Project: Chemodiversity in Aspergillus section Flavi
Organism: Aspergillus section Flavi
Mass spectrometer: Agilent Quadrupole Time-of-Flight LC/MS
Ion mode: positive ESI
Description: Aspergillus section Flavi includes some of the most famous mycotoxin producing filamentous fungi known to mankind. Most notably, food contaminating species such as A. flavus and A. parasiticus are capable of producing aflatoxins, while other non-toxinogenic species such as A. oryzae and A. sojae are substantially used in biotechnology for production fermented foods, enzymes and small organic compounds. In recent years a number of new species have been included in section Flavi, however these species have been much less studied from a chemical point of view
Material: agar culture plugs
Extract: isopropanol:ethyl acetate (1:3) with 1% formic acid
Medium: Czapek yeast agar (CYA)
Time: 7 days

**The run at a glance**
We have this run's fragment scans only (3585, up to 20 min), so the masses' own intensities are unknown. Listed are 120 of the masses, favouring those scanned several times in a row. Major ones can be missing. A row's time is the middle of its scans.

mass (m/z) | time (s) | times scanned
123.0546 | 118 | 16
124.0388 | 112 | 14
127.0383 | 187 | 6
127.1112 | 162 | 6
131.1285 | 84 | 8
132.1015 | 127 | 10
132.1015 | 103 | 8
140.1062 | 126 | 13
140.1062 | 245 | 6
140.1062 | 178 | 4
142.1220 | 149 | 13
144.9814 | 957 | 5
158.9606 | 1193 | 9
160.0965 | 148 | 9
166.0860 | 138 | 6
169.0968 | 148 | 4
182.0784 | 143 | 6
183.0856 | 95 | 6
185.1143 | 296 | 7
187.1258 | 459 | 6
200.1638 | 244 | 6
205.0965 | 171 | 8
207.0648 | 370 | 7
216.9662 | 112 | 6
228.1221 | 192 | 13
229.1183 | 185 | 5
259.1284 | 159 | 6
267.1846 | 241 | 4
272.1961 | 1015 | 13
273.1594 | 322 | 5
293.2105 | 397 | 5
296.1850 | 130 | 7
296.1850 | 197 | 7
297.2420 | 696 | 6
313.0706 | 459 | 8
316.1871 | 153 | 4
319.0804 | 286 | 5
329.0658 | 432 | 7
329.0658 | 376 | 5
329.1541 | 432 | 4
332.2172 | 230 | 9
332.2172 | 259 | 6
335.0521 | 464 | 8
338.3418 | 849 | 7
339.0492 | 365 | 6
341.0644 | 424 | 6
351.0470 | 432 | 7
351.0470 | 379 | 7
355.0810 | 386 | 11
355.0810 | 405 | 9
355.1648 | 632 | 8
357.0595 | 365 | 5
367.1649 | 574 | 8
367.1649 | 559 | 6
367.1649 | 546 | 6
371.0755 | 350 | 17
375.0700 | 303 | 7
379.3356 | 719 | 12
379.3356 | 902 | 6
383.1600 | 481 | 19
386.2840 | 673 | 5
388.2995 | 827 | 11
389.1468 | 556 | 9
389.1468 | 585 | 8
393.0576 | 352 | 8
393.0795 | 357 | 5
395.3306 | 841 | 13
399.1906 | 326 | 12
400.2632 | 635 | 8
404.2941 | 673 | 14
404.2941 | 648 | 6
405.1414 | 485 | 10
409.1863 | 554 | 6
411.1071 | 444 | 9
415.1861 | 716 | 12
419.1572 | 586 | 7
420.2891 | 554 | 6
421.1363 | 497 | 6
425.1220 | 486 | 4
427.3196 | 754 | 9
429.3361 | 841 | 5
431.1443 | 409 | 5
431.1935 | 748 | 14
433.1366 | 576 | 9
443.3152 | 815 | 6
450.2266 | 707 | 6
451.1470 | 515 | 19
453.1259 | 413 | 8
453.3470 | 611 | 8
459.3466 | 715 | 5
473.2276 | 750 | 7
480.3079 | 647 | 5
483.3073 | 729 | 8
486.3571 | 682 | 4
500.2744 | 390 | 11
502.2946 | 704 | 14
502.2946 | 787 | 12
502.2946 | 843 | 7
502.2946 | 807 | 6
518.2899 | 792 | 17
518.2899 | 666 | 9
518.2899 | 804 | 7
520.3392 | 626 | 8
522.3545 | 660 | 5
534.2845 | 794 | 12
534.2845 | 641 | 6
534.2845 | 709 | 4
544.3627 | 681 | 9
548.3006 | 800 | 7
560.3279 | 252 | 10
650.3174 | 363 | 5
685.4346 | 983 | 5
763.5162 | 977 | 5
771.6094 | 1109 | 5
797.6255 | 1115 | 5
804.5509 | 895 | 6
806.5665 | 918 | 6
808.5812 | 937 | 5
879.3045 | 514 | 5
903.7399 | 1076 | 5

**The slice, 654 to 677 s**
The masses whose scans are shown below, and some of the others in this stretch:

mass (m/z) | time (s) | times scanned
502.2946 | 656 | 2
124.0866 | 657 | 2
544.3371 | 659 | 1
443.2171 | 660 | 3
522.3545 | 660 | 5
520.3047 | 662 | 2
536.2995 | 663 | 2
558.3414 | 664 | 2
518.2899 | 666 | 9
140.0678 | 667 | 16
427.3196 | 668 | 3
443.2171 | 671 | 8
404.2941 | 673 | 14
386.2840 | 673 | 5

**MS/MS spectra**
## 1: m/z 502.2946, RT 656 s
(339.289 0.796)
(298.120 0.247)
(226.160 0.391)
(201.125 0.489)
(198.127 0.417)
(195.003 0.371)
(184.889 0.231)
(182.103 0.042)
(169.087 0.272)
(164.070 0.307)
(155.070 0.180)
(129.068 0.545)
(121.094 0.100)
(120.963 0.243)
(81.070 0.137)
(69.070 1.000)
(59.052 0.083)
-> Ion C32H40NO4+, likely [M+H]+ of C32H39NO4; structure open. This scan alone may not settle the call. Confidence 0.82.
Fragment ions:
- 69.070 = C5H9+
- 81.070 = C6H9+
- 129.068 = C10H9+
- 155.070 = C8H11O3+
- 164.070 = C9H10NO2+
- 169.087 = C12H11N+•
- 198.127 = C14H16N+
- 298.120 = C21H16NO+
Chance of each structure for C32H39NO4 [M+H]+:
- C=CC(C)(C)c1cccc2[nH]c3c(c12)CC1CCC2(O)C4=CC(=O)C5OC4(CCC2(C)C31C)OC5(C)C, p=0.22
- beta-Aflatrem, C=CC(C)(C)c1ccc2[nH]c3c(c2c1)CC1CCC2(O)C4=CC(=O)C5OC4(CCC2(C)C31C)OC5(C)C, p=0.14
- Paspalitrem A, CC(C)=CCc1ccc2[nH]c3c(c2c1)CC1CCC2(O)C4=CC(=O)C5OC4(CCC2(C)C31C)OC5(C)C, p=0.10
- something else, p=0.54

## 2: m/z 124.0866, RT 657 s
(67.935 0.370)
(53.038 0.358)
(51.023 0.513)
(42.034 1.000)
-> Ion C6H10N3+, likely [M+H]+ of C6H9N3; structure open. Confidence 0.89.
Fragment ions:
- 42.034 = C2H4N+ loss of C4H6N2
- 51.023 = C4H3+ loss of C2H7N3
- 53.038 = C4H5+ loss of C2H5N3
Chance of each structure for C6H9N3 [M+H]+:
- 3,5-Dimethylpyrazin-2-amine, Cc1cnc(N)c(C)n1, p=0.08
- N-[(methyldiazenyl)methyl]but-3-en-1-yn-1-amine, C=CC#CNCN=NC, p=0.04
- 3a,6,7,7a-tetrahydro-1H-benzotriazole, C1=CC2N=NNC2CC1, p=0.03
- something else, p=0.85

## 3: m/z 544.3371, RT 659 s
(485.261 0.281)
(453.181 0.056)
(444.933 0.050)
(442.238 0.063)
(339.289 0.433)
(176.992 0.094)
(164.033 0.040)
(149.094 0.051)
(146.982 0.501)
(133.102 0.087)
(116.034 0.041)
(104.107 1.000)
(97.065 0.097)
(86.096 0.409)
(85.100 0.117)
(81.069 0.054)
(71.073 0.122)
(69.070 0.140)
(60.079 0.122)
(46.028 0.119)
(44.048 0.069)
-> [M+Na]+ of C26H52NO7P. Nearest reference: LPC 18:1; the fit is partial.
Fragment ions:
- 81.069 = C6H9+
- 86.096 = C5H12N+
- 104.107 = C5H14NO+
- 146.982 = C2H5NaO4P+
- 339.289 = C21H39O3+
- 485.261 = C23H43NaO7P+ loss of C3H9N

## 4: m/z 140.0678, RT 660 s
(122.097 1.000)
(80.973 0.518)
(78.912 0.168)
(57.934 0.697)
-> Best ion formula, uncertain: C5H11NNaO2+. This scan alone may not settle the call. Much of the strong signal is not assigned to this ion.

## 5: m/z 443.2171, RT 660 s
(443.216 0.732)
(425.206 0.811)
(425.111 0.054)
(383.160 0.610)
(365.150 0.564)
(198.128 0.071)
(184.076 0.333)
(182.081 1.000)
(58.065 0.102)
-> Mass differences fit H2O to 425.206. Formula candidates: C24H31N2O6+, score 0.76. Top candidate: [M+H]+ of C24H30N2O6. Assuming C24H31N2O6+: assigned ions: 425.206 C24H29N2O5+, 383.160 C21H23N2O5+, 365.150 C21H21N2O4+, 198.128 C14H16N+, 184.076 C12H10NO+, 182.081 C9H12NO3+, 58.065 C3H8N+.

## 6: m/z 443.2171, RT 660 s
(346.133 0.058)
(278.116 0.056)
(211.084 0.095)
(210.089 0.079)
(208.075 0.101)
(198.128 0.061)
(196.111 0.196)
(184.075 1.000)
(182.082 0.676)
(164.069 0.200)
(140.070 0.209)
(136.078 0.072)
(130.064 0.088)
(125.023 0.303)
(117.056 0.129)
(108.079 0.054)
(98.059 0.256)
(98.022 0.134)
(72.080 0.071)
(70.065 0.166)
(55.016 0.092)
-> Small ions: 130.064 C9H8N+, 125.023 C6H5O3+, 72.080 C4H10N+, 70.065 C4H8N+. Possible markers: 70.065 (proline immonium). Formula candidates: C24H31N2O6+, score 0.47.

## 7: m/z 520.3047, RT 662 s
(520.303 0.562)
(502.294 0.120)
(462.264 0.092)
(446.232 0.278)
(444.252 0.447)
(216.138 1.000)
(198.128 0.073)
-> Composition C32H42NO5+; not identified further. Confidence 1.00.
Fragment ions:
- 198.128 = C14H16N+
- 216.138 = C14H18NO+
- 444.252 = C29H34NO3+ loss of C3H8O2
- 446.232 = C28H32NO4+ loss of C4H10O
- 462.264 = C29H36NO4+ loss of C3H6O
- 502.294 = C32H40NO4+ loss of H2O
- 520.303 = C32H42NO5+ precursor

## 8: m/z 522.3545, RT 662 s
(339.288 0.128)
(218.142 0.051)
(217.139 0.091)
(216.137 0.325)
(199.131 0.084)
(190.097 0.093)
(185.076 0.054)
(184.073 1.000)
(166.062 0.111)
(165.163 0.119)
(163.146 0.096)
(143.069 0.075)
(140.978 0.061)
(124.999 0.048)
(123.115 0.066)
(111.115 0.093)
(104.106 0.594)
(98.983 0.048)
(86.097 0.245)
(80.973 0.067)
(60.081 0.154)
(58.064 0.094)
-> Appears at about the same time as scan 3, and the two masses fit one molecule, C26H52NO7P, as [M+Na]+ there and [M+H]+ here. Fragments are those of a lysophosphatidylcholine. Mass fits LPC 18:1, C26H52NO7P, as [M+H]+.
Fragment ions:
- 58.064 = C3H8N+
- 60.081 = C3H10N+
- 80.973 = H2O3P+
- 86.097 = C5H12N+
- 98.983 = H4O4P+
- 104.106 = C5H14NO+
- 124.999 = C2H6O4P+
- 143.069 = C7H11O3+
- 165.163 = C12H21+
- 166.062 = C5H13NO3P+
- 184.073 = C5H15NO4P+
- 199.131 = C11H19O3+
- 216.137 = C14H18NO+
- 339.288 = C21H39O3+

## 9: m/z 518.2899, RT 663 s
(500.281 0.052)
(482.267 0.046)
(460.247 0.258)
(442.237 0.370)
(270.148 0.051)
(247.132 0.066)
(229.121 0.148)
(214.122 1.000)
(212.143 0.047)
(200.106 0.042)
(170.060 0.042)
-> Ion C32H40NO5+, likely [M+H]+ of C32H39NO5; structure open. Confidence 0.83.
Fragment ions:
- 170.060 = C11H8NO+
- 200.106 = C13H14NO+
- 212.143 = C15H18N+
- 214.122 = C14H16NO+
- 229.121 = C15H17O2+
- 247.132 = C15H19O3+
- 270.148 = C17H20NO2+
- 442.237 = C29H32NO3+ loss of C3H8O2
- 460.247 = C29H34NO4+ loss of C3H6O
- 482.267 = C32H36NO3+ loss of 2 H2O
- 500.281 = C32H38NO4+ loss of H2O

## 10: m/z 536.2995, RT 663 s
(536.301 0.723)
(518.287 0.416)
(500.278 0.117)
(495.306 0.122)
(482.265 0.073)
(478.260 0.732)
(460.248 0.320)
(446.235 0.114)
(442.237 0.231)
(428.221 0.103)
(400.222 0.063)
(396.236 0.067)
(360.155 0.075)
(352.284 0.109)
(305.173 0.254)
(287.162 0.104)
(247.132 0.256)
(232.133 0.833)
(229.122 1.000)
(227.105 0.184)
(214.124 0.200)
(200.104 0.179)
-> Best ion formula, uncertain: C32H42NO6+. Confidence 0.62.
Fragment ions:
- 227.105 = C15H15O2+
- 229.122 = C15H17O2+
- 232.133 = C14H18NO2+
- 247.132 = C15H19O3+
- 287.162 = C18H23O3+
- 305.173 = C18H25O4+
- 396.236 = C21H34NO6+
- 428.221 = C25H32O6+•
- 442.237 = C29H32NO3+
- 460.248 = C29H34NO4+ loss of C3H8O2
- 478.260 = C29H36NO5+ loss of C3H6O
- 482.265 = C32H36NO3+ loss of 3 H2O
- 500.278 = C32H38NO4+ loss of 2 H2O
- 518.287 = C32H40NO5+ loss of H2O
- 536.301 = C32H42NO6+ precursor

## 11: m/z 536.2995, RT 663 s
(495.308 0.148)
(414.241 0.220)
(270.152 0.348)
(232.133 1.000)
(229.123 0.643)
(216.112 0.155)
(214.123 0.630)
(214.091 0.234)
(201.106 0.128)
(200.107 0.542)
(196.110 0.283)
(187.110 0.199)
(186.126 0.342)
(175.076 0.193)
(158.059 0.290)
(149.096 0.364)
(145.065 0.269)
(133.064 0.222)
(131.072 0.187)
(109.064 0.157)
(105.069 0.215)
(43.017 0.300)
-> Best ion formula, uncertain: C32H42NO6+. This ion alone may not settle the call. Confidence 0.78.
Fragment ions:
- 43.017 = C2H3O+
- 105.069 = C8H9+
- 109.064 = C7H9O+
- 131.072 = C9H9N+•
- 133.064 = C9H9O+
- 145.065 = C10H9O+
- 149.096 = C10H13O+
- 158.059 = C10H8NO+
- 175.076 = C11H11O2+
- 186.126 = C13H16N+
- 196.110 = C11H16O3+•
- 200.107 = C13H14NO+
- 214.123 = C14H16NO+
- 216.112 = C14H16O2+•
- 229.123 = C15H17O2+
- 232.133 = C14H18NO2+
- 414.241 = C28H32NO2+

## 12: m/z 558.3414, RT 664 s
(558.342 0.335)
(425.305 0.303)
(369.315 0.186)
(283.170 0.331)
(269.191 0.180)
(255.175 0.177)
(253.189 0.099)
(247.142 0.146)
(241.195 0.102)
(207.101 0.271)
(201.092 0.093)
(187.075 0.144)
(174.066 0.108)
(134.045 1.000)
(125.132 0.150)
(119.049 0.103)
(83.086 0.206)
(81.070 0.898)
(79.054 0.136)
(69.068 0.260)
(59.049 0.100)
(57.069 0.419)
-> Best ion formula, uncertain: C32H48NO7+. This scan alone may not settle the call. Confidence 0.79.
Fragment ions:
- 57.069 = C4H9+
- 59.049 = C3H7O+
- 79.054 = C6H7+
- 81.070 = C6H9+
- 83.086 = C6H11+
- 119.049 = C8H7O+
- 125.132 = C9H17+
- 134.045 = C4H8NO4+
- 174.066 = C11H10O2+•
- 187.075 = C12H11O2+
- 201.092 = C13H13O2+
- 207.101 = C12H15O3+
- 241.195 = C18H25+
- 255.175 = C18H23O+
- 269.191 = C19H25O+
- 283.170 = C19H23O2+
- 369.315 = C26H41O+
- 425.305 = C28H41O3+
- 558.342 = C32H48NO7+ precursor

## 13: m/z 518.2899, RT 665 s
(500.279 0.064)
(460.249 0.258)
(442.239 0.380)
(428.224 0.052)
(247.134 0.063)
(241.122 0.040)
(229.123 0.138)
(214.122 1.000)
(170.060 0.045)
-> Ion C32H40NO5+, likely [M+H]+ of C32H39NO5; structure open. Confidence 0.83.
Fragment ions:
- 170.060 = C11H8NO+
- 214.122 = C14H16NO+
- 229.123 = C15H17O2+
- 241.122 = C16H17O2+
- 247.134 = C15H19O3+
- 428.224 = C28H30NO3+ loss of C4H10O2
- 442.239 = C29H32NO3+ loss of C3H8O2
- 460.249 = C29H34NO4+ loss of C3H6O
- 500.279 = C32H38NO4+ loss of H2O

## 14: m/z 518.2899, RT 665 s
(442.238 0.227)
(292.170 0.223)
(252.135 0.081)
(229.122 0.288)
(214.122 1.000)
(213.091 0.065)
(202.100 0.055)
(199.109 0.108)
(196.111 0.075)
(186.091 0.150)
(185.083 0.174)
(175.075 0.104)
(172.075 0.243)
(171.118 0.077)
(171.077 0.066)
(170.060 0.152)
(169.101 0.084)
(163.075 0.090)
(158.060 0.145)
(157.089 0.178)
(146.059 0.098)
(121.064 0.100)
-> Best ion formula, uncertain: C32H40NO5+. Confidence 0.59.
Fragment ions:
- 121.064 = C8H9O+
- 146.059 = C9H8NO+
- 157.089 = C11H11N+•
- 158.060 = C10H8NO+
- 163.075 = C10H11O2+
- 169.101 = C13H13+
- 170.060 = C11H8NO+
- 172.075 = C11H10NO+
- 175.075 = C11H11O2+
- 185.083 = C12H11NO+•
- 186.091 = C12H12NO+
- 196.111 = C14H14N+
- 213.091 = C14H13O2+
- 214.122 = C14H16NO+
- 229.122 = C15H17O2+
- 292.170 = C20H22NO+
- 442.238 = C29H32NO3+ loss of C3H8O2

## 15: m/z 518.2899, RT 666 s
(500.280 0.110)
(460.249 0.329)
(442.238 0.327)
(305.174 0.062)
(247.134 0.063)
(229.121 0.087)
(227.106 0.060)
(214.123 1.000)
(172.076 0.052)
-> Ion C32H40NO5+, likely [M+H]+ of C32H39NO5; structure open. Confidence 0.83. Likely class: Naphthopyrans.
Fragment ions:
- 172.076 = C11H10NO+
- 214.123 = C14H16NO+
- 227.106 = C15H15O2+
- 229.121 = C15H17O2+
- 305.174 = C18H25O4+
- 442.238 = C29H32NO3+ loss of C3H8O2
- 460.249 = C29H34NO4+ loss of C3H6O
- 500.280 = C32H38NO4+ loss of H2O

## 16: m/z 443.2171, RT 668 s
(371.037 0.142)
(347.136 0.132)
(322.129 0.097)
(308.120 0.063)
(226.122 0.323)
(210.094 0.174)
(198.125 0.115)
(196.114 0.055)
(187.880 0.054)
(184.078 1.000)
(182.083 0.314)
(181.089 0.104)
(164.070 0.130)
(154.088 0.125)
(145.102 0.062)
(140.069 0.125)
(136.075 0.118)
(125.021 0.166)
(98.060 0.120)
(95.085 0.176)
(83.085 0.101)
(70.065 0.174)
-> Composition C24H31N2O6+; not identified further. This scan alone may not settle the call. Confidence 0.94.
Fragment ions:
- 70.065 = C4H8N+
- 83.085 = C6H11+
- 95.085 = C7H11+
- 98.060 = C5H8NO+
- 136.075 = C8H10NO+
- 140.069 = C7H10NO2+
- 164.070 = C9H10NO2+
- 182.083 = C12H10N2+•
- 226.122 = C15H16NO+
- 322.129 = C16H20NO6+

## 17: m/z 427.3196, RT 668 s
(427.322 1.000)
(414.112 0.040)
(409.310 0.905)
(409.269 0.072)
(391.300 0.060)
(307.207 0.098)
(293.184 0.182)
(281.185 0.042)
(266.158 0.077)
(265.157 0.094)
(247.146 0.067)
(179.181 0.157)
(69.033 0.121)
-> Best ion formula, uncertain: C28H43O3+. Confidence 0.79.
Fragment ions:
- 69.033 = C4H5O+
- 391.300 = C28H39O+ loss of 2 H2O
- 409.310 = C28H41O2+ loss of H2O
- 427.322 = C28H43O3+ precursor
Chance of each structure for C28H42O3 [M+H]+:
- CC(C)C(C)C=CC(C)C1CC(O)C2=C3C(=O)C=C4CC(O)CCC4(C)C3CCC21C, p=0.11
- 3beta,14beta-dihydroxyergosta-5,8,22-trien-7-one, CC(C)C(C)C=CC(C)C1CCC2(O)C3=C(CCC12C)C1(C)CCC(O)CC1=CC3=O, p=0.07
- CC1CCC2(CC3CC4C5CCC6CC(O)CCC6(C)C5=CC(=O)C4(C)C3C2C)OC1, p=0.06
- something else, p=0.76

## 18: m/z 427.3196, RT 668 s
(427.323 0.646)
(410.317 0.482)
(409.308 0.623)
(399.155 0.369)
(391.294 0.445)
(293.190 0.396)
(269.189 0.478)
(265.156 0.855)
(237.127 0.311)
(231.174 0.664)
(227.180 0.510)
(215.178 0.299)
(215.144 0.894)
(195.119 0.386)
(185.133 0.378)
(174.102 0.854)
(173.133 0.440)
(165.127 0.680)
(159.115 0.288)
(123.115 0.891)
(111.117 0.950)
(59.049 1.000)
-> Composition C28H43O3+; not identified further. Confidence 0.90.
Fragment ions:
- 59.049 = C3H7O+
- 111.117 = C8H15+
- 123.115 = C9H15+
- 165.127 = C11H17O+
- 173.133 = C13H17+
- 185.133 = C14H17+
- 215.144 = C15H19O+
- 215.178 = C16H23+
- 227.180 = C17H23+
- 231.174 = C16H23O+
- 269.189 = C19H25O+
- 409.308 = C28H41O2+ loss of H2O
- 410.317 = C28H42O2+•
- 427.323 = C28H43O3+ precursor

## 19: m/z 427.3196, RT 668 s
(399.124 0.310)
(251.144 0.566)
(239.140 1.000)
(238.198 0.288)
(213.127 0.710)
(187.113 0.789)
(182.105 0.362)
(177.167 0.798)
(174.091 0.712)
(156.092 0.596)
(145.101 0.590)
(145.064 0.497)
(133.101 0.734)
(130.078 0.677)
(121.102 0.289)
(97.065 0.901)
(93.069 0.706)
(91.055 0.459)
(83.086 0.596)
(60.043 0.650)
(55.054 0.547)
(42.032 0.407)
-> Best ion formula, uncertain: C28H43O3+. This scan alone may not settle the call.

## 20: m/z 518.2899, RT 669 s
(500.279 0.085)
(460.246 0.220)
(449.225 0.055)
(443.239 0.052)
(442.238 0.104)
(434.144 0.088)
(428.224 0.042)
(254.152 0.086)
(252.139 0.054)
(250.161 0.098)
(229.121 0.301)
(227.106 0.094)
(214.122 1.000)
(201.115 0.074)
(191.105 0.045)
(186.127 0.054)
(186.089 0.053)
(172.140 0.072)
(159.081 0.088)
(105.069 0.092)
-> Ion C32H40NO5+, likely [M+H]+ of C32H39NO5; structure open. Confidence 0.80. Likely class: Naphthopyrans. This scan alone may not settle the call.
Fragment ions:
- 105.069 = C8H9+
- 159.081 = C11H11O+
- 186.127 = C13H16N+
- 214.122 = C14H16NO+
- 227.106 = C15H15O2+
- 229.121 = C15H17O2+
- 252.139 = C17H18NO+
- 254.152 = C17H20NO+
- 428.224 = C28H30NO3+ loss of C4H10O2
- 442.238 = C29H32NO3+ loss of C3H8O2
- 460.246 = C29H34NO4+ loss of C3H6O
- 500.279 = C32H38NO4+ loss of H2O

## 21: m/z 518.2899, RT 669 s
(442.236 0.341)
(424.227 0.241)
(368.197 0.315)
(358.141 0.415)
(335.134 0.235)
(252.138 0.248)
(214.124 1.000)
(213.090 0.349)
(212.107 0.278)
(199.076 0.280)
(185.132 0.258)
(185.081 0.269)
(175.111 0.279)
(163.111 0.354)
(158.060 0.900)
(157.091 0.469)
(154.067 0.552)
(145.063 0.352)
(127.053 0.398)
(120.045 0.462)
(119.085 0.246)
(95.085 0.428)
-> Best ion formula, uncertain: C32H40NO5+. This scan alone may not settle the call. Confidence 0.81.
Fragment ions:
- 95.085 = C7H11+
- 119.085 = C9H11+
- 120.045 = C7H6NO+
- 127.053 = C10H7+
- 158.060 = C10H8NO+
- 163.111 = C11H15O+
- 175.111 = C12H15O+
- 185.081 = C9H13O4+
- 185.132 = C14H17+
- 212.107 = C14H14NO+
- 213.090 = C14H13O2+
- 252.138 = C17H18NO+
- 358.141 = C23H20NO3+
- 424.227 = C29H30NO2+
- 442.236 = C29H32NO3+ loss of C3H8O2

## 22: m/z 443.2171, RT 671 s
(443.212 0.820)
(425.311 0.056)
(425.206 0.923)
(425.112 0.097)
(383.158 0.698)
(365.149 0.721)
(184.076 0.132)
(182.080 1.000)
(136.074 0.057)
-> Mass differences fit H2O to 425.206. Formula candidates: C24H31N2O6+, score 0.80. Top candidate: [M+H]+ of C24H30N2O6. Assuming C24H31N2O6+: assigned ions: 425.206 C24H29N2O5+, 383.158 C21H23N2O5+, 365.149 C21H21N2O4+, 184.076 C12H10NO+, 182.080 C9H12NO3+.

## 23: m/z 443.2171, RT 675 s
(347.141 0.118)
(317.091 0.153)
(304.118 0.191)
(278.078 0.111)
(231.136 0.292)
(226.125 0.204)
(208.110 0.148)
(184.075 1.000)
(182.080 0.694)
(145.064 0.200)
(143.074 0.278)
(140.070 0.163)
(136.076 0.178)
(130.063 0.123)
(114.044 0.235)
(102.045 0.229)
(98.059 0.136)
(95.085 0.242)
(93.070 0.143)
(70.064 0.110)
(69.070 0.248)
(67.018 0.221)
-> Small ions: 136.076 C8H10NO+, 95.085 C7H11+, 93.070 C7H9+, 70.064 C4H8N+, 69.070 C5H9+. Possible markers: 136.076 (tyrosine immonium).

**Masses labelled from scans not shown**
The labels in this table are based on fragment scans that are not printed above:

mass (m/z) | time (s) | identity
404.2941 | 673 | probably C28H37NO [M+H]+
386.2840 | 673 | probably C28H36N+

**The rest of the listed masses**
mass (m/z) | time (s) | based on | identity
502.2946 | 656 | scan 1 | probably C32H39NO4 [M+H]+
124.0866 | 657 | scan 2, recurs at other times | probably C6H9N3 [M+H]+ (perhaps background, or a peak's tail)
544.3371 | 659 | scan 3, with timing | probably [M+Na]+ of the molecule that gives 522.3545 (LPC 18:1)
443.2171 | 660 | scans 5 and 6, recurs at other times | no label (perhaps background, or a peak's tail)
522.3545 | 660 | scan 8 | LPC 18:1, C26H52NO7P [M+H]+
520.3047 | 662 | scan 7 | C32H42NO5+
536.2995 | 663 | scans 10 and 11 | tentatively C32H42NO6+
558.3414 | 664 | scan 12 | tentatively C32H48NO7+
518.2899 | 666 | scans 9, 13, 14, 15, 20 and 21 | probably C32H39NO5 [M+H]+
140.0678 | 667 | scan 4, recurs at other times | tentatively C5H11NNaO2+ (the spectrum may be mixed) (perhaps background, or a peak's tail)
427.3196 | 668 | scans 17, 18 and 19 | tentatively C28H43O3+
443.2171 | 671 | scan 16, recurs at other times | probably C24H31N2O6+ (perhaps background, or a peak's tail)

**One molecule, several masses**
- At 660 s, 2 masses probably come from one molecule, LPC 18:1 (C26H52NO7P): 522.3545 [M+H]+ and 544.3371 [M+Na]+.